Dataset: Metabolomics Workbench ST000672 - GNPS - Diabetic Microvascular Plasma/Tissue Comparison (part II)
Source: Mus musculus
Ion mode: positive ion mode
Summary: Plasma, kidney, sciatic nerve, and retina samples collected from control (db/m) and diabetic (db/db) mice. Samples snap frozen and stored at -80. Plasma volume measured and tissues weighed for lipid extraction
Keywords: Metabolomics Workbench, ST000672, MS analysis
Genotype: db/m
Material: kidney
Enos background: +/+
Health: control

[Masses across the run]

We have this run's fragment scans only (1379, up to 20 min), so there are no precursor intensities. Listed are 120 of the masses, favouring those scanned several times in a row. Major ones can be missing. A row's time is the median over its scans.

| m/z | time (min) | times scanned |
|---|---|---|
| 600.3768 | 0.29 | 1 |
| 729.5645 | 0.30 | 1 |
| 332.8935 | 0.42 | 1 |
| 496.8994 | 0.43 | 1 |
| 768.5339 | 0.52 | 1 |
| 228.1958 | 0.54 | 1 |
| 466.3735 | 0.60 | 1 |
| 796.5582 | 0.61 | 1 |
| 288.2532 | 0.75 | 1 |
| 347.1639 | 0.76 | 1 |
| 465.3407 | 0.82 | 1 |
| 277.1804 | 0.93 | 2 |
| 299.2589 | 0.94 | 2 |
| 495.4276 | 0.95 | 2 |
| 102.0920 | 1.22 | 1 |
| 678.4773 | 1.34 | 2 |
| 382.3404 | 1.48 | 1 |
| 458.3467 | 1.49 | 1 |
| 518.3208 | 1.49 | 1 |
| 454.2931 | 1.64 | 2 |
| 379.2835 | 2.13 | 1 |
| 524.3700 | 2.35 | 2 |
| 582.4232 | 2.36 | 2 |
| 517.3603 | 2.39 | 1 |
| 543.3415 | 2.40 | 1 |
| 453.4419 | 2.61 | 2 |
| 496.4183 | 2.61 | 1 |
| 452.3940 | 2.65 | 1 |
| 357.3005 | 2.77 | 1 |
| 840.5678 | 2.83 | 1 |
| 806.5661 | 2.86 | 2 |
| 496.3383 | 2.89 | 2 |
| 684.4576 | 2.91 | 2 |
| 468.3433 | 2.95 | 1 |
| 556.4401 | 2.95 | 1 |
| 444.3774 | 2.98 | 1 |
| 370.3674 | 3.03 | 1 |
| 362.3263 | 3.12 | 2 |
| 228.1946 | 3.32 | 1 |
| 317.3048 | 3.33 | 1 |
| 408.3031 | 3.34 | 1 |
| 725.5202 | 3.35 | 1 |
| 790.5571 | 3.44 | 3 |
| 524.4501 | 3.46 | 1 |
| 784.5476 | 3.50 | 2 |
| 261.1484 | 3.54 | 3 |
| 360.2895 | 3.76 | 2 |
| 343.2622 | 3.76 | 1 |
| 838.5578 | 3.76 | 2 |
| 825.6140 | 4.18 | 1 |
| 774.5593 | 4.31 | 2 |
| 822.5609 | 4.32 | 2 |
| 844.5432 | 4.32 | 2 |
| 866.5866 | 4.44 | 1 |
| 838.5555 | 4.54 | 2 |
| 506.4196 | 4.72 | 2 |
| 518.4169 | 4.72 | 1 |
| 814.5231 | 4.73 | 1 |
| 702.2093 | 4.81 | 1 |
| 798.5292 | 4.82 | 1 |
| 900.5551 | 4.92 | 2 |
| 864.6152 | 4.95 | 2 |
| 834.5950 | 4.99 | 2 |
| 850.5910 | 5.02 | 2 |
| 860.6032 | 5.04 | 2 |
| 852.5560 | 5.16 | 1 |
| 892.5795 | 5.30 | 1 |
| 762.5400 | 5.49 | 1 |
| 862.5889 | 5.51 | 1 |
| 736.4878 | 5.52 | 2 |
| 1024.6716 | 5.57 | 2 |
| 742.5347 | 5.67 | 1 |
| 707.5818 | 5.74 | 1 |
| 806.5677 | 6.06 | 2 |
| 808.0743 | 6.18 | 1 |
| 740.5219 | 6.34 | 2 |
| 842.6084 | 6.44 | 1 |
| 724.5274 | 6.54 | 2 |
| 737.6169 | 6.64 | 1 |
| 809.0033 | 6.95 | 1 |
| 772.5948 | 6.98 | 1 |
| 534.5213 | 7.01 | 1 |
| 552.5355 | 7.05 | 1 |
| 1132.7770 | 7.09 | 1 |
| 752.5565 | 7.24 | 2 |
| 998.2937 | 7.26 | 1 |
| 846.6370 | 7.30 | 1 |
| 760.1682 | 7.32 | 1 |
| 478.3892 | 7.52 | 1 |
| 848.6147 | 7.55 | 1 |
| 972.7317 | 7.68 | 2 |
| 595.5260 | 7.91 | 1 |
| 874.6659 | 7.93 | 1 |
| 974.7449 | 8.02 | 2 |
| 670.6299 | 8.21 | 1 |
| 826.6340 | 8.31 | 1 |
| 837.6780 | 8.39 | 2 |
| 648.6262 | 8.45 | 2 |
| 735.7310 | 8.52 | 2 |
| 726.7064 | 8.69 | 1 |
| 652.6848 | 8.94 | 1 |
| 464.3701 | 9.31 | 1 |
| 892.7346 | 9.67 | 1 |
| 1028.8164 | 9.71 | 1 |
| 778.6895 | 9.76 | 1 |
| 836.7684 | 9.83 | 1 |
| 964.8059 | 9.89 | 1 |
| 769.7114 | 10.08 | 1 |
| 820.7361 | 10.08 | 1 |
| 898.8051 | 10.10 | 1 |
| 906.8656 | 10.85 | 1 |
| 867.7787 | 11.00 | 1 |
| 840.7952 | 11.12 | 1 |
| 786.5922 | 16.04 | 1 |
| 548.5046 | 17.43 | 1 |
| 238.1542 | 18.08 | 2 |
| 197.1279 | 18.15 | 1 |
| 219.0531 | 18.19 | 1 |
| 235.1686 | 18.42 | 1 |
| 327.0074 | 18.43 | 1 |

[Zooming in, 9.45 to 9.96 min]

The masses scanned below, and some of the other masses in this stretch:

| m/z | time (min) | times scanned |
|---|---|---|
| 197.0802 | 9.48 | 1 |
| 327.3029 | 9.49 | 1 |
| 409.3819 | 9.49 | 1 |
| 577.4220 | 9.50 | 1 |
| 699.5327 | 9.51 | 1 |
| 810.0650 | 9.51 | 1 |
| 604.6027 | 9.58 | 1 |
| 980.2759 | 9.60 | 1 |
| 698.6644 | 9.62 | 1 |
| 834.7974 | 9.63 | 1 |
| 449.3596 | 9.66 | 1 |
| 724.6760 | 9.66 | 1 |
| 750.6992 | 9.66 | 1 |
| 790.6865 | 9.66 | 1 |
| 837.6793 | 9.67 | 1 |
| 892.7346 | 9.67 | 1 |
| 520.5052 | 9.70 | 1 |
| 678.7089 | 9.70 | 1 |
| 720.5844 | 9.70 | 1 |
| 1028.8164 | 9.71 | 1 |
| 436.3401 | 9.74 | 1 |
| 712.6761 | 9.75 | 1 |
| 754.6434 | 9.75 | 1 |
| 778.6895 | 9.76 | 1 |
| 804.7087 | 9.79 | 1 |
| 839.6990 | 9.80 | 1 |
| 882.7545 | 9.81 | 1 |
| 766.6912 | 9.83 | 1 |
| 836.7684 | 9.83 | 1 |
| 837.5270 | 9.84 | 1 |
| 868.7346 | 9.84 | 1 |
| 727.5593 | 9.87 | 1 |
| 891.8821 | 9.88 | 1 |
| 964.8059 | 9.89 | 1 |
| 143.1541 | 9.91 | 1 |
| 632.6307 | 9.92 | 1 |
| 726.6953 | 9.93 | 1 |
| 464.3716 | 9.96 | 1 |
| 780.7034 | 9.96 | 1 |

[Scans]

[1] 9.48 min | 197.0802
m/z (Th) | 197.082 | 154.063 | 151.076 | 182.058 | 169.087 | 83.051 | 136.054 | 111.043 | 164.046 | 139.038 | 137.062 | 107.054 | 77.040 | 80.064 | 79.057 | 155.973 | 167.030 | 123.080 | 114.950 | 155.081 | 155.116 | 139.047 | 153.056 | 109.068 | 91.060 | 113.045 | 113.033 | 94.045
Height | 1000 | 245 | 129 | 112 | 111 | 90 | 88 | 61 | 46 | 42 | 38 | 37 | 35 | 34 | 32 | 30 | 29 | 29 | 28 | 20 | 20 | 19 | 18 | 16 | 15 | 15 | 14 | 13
Ion C10H13O4+, likely [M+H]+ of C10H12O4; structure open.
Possible structures for C10H12O4 [M+H]+ (probability):
- 2,6-dimethoxy-3,5-dimethylcyclohexa-2,5-diene-1,4-dione, COC1=C(C)C(=O)C(C)=C(OC)C1=O, p=0.07
- Aurantiogliocladin, COC1=C(OC)C(=O)C(C)=C(C)C1=O, p=0.05
- 4,5-dimethoxy-3,6-dimethylcyclohexa-3,5-diene-1,2-dione, COC1=C(C)C(=O)C(=O)C(C)=C1OC, p=0.04
- other, p=0.84
Peaks:
- m/z 197.082 C10H13O4+ precursor
- m/z 182.058 C9H10O4+•
- m/z 169.087 C9H13O3+
- m/z 164.046 C9H8O3+•
- m/z 154.063 C8H10O3+•
- m/z 151.076 C9H11O2+
- m/z 139.038 C7H7O3+
- m/z 123.080 C8H11O+
- m/z 111.043 C6H7O2+

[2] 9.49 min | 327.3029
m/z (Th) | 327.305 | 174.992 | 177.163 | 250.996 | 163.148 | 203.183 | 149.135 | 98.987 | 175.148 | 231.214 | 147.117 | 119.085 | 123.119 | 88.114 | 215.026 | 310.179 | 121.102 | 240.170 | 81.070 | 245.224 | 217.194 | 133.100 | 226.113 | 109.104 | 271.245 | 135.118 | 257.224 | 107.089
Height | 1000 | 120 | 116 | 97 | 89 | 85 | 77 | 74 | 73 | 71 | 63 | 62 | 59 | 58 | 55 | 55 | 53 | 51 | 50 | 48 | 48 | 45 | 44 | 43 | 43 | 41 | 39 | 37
Best ion formula, uncertain: C24H39+.

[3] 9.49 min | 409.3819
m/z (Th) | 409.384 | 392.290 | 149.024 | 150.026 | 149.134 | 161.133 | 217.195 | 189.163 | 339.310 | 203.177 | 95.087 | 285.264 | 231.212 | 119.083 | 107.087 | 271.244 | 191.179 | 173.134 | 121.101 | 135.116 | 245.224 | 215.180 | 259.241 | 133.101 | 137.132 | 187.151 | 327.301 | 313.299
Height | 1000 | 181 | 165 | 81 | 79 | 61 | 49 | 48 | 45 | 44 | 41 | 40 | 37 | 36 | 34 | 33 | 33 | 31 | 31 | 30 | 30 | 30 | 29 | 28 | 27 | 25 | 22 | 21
Best ion formula, uncertain: C30H49+.

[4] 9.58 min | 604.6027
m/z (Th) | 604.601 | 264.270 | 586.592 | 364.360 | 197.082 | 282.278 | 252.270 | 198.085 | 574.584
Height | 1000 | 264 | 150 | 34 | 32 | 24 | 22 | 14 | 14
Fragments are those of a ceramide. Mass fits Cer 18:1;O2/22:0, C40H79NO3, as [M+H-H2O]+.
Peaks:
- m/z 604.601 C40H78NO2+ precursor
- m/z 586.592 C40H76NO+
- m/z 364.360 C24H46NO+
- m/z 282.278 C18H36NO+
- m/z 264.270 C18H34N+
- m/z 252.270 C17H34N+

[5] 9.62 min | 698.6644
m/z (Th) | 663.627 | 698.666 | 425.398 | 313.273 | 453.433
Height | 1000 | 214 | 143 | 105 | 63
Best ion formula, uncertain: C43H88NO5+.
Peaks:
- m/z 698.666 C43H88NO5+ precursor
- m/z 663.627 C43H83O4+
- m/z 453.433 C29H57O3+
- m/z 425.398 C27H53O3+
- m/z 313.273 C19H37O3+

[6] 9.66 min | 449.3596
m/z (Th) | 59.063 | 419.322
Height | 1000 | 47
Best ion formula, uncertain: C28H49O4+. Possibly formed in the source.

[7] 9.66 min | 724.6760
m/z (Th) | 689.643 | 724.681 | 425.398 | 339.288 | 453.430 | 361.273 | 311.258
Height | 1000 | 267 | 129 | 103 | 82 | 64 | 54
Ion C45H90NO5+, likely [M+NH4]+ of C45H86O5; structure open. Likely class: Glycerolipids.
Peaks:
- m/z 724.681 C45H90NO5+ precursor
- m/z 689.643 C45H85O4+
- m/z 453.430 C29H57O3+
- m/z 425.398 C27H53O3+
- m/z 361.273 C23H37O3+
- m/z 339.288 C21H39O3+
- m/z 311.258 C19H35O3+

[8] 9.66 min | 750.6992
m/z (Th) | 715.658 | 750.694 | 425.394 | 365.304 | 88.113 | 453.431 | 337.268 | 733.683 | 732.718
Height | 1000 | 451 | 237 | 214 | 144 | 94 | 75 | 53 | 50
Ion C47H92NO5+, likely [M+NH4]+ of C47H88O5; structure open.
Peaks:
- m/z 750.694 C47H92NO5+ precursor
- m/z 715.658 C47H87O4+
- m/z 453.431 C29H57O3+
- m/z 365.304 C23H41O3+

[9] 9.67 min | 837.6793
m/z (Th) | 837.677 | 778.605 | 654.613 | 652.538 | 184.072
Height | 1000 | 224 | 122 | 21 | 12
Probably SM 42:1;O2, C47H95N2O6P, as [M+Na]+.
Peaks:
- m/z 837.677 C47H95N2NaO6P+ precursor
- m/z 778.605 C44H86NNaO6P+

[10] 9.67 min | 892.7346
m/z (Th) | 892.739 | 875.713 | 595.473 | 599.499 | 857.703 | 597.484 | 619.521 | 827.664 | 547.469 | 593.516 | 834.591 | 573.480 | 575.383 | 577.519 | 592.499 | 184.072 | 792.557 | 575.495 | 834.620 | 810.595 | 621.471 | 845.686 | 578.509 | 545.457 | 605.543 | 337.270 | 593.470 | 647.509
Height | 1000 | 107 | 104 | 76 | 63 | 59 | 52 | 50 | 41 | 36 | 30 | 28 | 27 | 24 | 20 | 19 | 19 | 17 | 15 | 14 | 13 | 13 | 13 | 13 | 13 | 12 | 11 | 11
The ion is C57H98NO6+. Likely class: Glycerolipids.
Peaks:
- m/z 892.739 C57H98NO6+ precursor
- m/z 875.713 C57H95O6+
- m/z 857.703 C57H93O5+
- m/z 845.686 C55H91NO5+•
- m/z 647.509 C43H67O4+
- m/z 619.521 C38H69NO5+•
- m/z 605.543 C38H71NO4+•
- m/z 597.484 C39H65O4+
- m/z 595.473 C39H63O4+
- m/z 593.516 C37H69O5+
- m/z 593.470 C35H63NO6+•
- m/z 592.499 C36H66NO5+
- m/z 578.509 C40H66O2+•
- m/z 577.519 C37H69O4+
- m/z 575.495 C36H65NO4+•
- m/z 573.480 C36H63NO4+•
- m/z 547.469 C35H63O4+
- m/z 545.457 C35H61O4+

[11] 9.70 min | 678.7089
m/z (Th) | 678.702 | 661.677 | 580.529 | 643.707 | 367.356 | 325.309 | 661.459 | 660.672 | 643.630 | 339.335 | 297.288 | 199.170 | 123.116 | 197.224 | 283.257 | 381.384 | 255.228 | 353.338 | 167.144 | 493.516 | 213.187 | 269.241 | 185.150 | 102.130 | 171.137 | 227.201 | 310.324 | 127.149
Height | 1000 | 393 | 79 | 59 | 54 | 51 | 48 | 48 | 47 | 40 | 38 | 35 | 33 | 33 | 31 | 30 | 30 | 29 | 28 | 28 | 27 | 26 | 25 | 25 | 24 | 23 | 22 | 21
Small ions: 167.144 C11H19O+, 127.149 C9H19+. Formula candidates: C45H92NO2+ 0.32. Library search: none.

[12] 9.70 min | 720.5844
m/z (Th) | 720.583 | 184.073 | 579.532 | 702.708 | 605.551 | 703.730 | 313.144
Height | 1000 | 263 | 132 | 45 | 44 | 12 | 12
Level 3: PC O-32:0 | C40H82NO7P | [M+H]+.
Peaks:
- m/z 720.583 C40H83NO7P+ precursor
- m/z 605.551 C39H73O4+
- m/z 579.532 C37H71O4+

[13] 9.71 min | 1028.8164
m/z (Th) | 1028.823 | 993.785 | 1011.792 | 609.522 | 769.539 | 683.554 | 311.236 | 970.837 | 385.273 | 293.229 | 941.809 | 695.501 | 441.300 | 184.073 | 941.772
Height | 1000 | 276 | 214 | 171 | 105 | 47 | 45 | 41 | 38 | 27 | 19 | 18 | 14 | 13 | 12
Losses from the precursor: NH3 to 1011.792, H2O + NH3 to 993.785. No confident formula. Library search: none.

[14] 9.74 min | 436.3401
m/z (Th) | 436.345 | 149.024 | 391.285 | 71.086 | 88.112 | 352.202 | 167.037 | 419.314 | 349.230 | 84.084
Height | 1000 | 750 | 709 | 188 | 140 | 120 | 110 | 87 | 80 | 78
Ion C26H46NO4+, likely [M+NH4]+ of C26H42O4; structure open. Likely class: Benzene and substituted derivatives. This scan alone may not settle the call.
Peaks:
- m/z 436.345 C26H46NO4+ precursor
- m/z 419.314 C26H43O4+
- m/z 391.285 C24H39O4+
- m/z 149.024 C8H5O3+
- m/z 71.086 C5H11+

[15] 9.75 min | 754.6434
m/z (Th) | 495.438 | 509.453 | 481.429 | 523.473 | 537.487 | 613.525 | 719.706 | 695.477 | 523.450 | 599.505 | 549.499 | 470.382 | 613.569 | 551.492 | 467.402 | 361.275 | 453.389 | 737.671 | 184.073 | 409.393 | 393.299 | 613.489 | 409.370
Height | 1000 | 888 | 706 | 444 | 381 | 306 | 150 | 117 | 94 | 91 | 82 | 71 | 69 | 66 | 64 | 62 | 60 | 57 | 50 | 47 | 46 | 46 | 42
Formula candidates: C45H89NO5P+ 0.11. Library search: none.

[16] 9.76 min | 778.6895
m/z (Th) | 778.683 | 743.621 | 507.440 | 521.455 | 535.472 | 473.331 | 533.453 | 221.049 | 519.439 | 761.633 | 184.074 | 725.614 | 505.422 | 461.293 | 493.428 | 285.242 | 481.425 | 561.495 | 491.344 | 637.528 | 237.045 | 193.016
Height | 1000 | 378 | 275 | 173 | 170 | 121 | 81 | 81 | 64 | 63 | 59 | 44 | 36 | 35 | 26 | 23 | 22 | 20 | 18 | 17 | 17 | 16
Precursor ion composition C48H92NO6+; no structure assigned.
Peaks:
- m/z 535.472 C34H63O4+
- m/z 533.453 C34H61O4+
- m/z 521.455 C33H61O4+
- m/z 519.439 C33H59O4+
- m/z 507.440 C32H59O4+
- m/z 505.422 C32H57O4+
- m/z 493.428 C31H57O4+
- m/z 481.425 C30H57O4+
- m/z 285.242 C17H33O3+

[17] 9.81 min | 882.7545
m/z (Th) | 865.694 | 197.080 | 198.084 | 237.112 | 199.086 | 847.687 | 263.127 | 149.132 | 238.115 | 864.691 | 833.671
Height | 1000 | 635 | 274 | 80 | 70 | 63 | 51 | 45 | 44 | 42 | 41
The ion is C56H100NO6+. This scan alone may not settle the call.

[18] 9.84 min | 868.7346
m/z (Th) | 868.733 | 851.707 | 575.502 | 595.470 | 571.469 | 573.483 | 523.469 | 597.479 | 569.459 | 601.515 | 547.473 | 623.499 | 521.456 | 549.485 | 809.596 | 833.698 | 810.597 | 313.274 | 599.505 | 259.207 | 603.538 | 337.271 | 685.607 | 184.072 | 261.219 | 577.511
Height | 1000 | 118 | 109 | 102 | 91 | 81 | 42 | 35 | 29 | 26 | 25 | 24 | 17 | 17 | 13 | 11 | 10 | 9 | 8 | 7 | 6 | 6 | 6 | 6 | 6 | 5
The ion is C55H98NO6+. Likely class: Glycerolipids.
Peaks:
- m/z 868.733 C55H98NO6+ precursor
- m/z 851.707 C55H95O6+
- m/z 833.698 C55H93O5+
- m/z 601.515 C39H69O4+
- m/z 599.505 C39H67O4+
- m/z 597.479 C38H63NO4+•
- m/z 595.470 C39H63O4+
- m/z 575.502 C37H67O4+
- m/z 571.469 C37H63O4+
- m/z 569.459 C37H61O4+
- m/z 549.485 C35H65O4+
- m/z 547.473 C35H63O4+
- m/z 523.469 C33H63O4+
- m/z 521.456 C33H61O4+
- m/z 313.274 C19H37O3+
- m/z 259.207 C18H27O+

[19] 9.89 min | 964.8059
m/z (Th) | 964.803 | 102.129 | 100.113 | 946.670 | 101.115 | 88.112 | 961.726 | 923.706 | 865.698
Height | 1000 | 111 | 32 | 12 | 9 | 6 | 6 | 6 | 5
Small ions: 102.129 C6H16N+, 100.113 C6H14N+, 88.112 C5H14N+. No confident formula. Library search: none.

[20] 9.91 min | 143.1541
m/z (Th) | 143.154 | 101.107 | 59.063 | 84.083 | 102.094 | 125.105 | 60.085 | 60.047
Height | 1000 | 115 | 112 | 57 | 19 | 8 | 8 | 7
Ion C8H19N2+, likely [M+H]+ of C8H18N2; structure open.

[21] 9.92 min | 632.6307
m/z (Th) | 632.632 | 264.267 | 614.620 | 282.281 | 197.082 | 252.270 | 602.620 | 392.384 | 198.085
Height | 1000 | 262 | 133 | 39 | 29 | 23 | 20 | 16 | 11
The fragments point to ceramide: Cer 18:1;O2/24:0, C42H83NO3, [M+H-H2O]+.
Peaks:
- m/z 632.632 C42H82NO2+ precursor
- m/z 614.620 C42H80NO+
- m/z 602.620 C41H80NO+
- m/z 282.281 C18H36NO+
- m/z 264.267 C18H34N+
- m/z 252.270 C17H34N+

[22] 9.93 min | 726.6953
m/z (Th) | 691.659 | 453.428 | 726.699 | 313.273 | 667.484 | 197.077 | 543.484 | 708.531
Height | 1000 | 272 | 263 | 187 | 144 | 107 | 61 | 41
Fragments are those of a diacylglycerol. Mass fits DG 16:0_26:0, C45H88O5, as [M+NH4]+.
Peaks:
- m/z 726.699 C45H92NO5+ precursor
- m/z 691.659 C45H87O4+
- m/z 453.428 C29H57O3+
- m/z 313.273 C19H37O3+

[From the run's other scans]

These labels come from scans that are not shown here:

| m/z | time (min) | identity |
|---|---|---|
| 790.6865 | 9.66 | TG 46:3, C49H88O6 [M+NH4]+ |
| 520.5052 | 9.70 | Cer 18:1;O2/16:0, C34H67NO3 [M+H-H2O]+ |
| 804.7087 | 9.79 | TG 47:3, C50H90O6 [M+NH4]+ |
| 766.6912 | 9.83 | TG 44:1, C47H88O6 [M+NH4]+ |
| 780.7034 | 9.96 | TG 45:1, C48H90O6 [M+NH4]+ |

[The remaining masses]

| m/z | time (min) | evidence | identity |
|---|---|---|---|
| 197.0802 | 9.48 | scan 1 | probably C10H12O4 [M+H]+ |
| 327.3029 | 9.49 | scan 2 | tentatively C24H39+ |
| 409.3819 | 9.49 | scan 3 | tentatively C30H49+ |
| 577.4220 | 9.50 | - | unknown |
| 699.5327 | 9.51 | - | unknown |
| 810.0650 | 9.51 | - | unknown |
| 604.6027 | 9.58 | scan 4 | Cer 18:1;O2/22:0, C40H79NO3 [M+H-H2O]+ |
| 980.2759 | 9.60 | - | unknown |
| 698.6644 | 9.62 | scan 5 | tentatively C43H88NO5+ |
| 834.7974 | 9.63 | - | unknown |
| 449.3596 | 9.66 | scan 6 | tentatively C28H49O4+ |
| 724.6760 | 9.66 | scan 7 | probably C45H86O5 [M+NH4]+ |
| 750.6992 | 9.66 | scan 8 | probably C47H88O5 [M+NH4]+ |
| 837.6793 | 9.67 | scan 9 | likely SM 42:1;O2, C47H95N2O6P [M+Na]+ |
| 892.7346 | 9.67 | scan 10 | C57H98NO6+ |
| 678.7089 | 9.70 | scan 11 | unknown |
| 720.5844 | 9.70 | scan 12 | PC O-32:0, C40H82NO7P [M+H]+ |
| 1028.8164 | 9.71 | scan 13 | unknown |
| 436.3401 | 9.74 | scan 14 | probably C26H42O4 [M+NH4]+ |
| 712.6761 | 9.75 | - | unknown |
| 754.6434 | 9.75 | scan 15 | unknown |
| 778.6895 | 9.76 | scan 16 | C48H92NO6+ |
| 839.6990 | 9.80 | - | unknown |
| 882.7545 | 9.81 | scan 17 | probably C56H100NO6+ |
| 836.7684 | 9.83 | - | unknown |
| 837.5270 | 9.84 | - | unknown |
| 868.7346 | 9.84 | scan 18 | C55H98NO6+ |
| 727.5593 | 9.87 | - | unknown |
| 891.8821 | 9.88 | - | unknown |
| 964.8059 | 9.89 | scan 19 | unknown |
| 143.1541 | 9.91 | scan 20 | probably C8H18N2 [M+H]+ |
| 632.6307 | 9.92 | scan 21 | Cer 18:1;O2/24:0, C42H83NO3 [M+H-H2O]+ |
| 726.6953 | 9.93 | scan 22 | DG 16:0_26:0, C45H88O5 [M+NH4]+ |
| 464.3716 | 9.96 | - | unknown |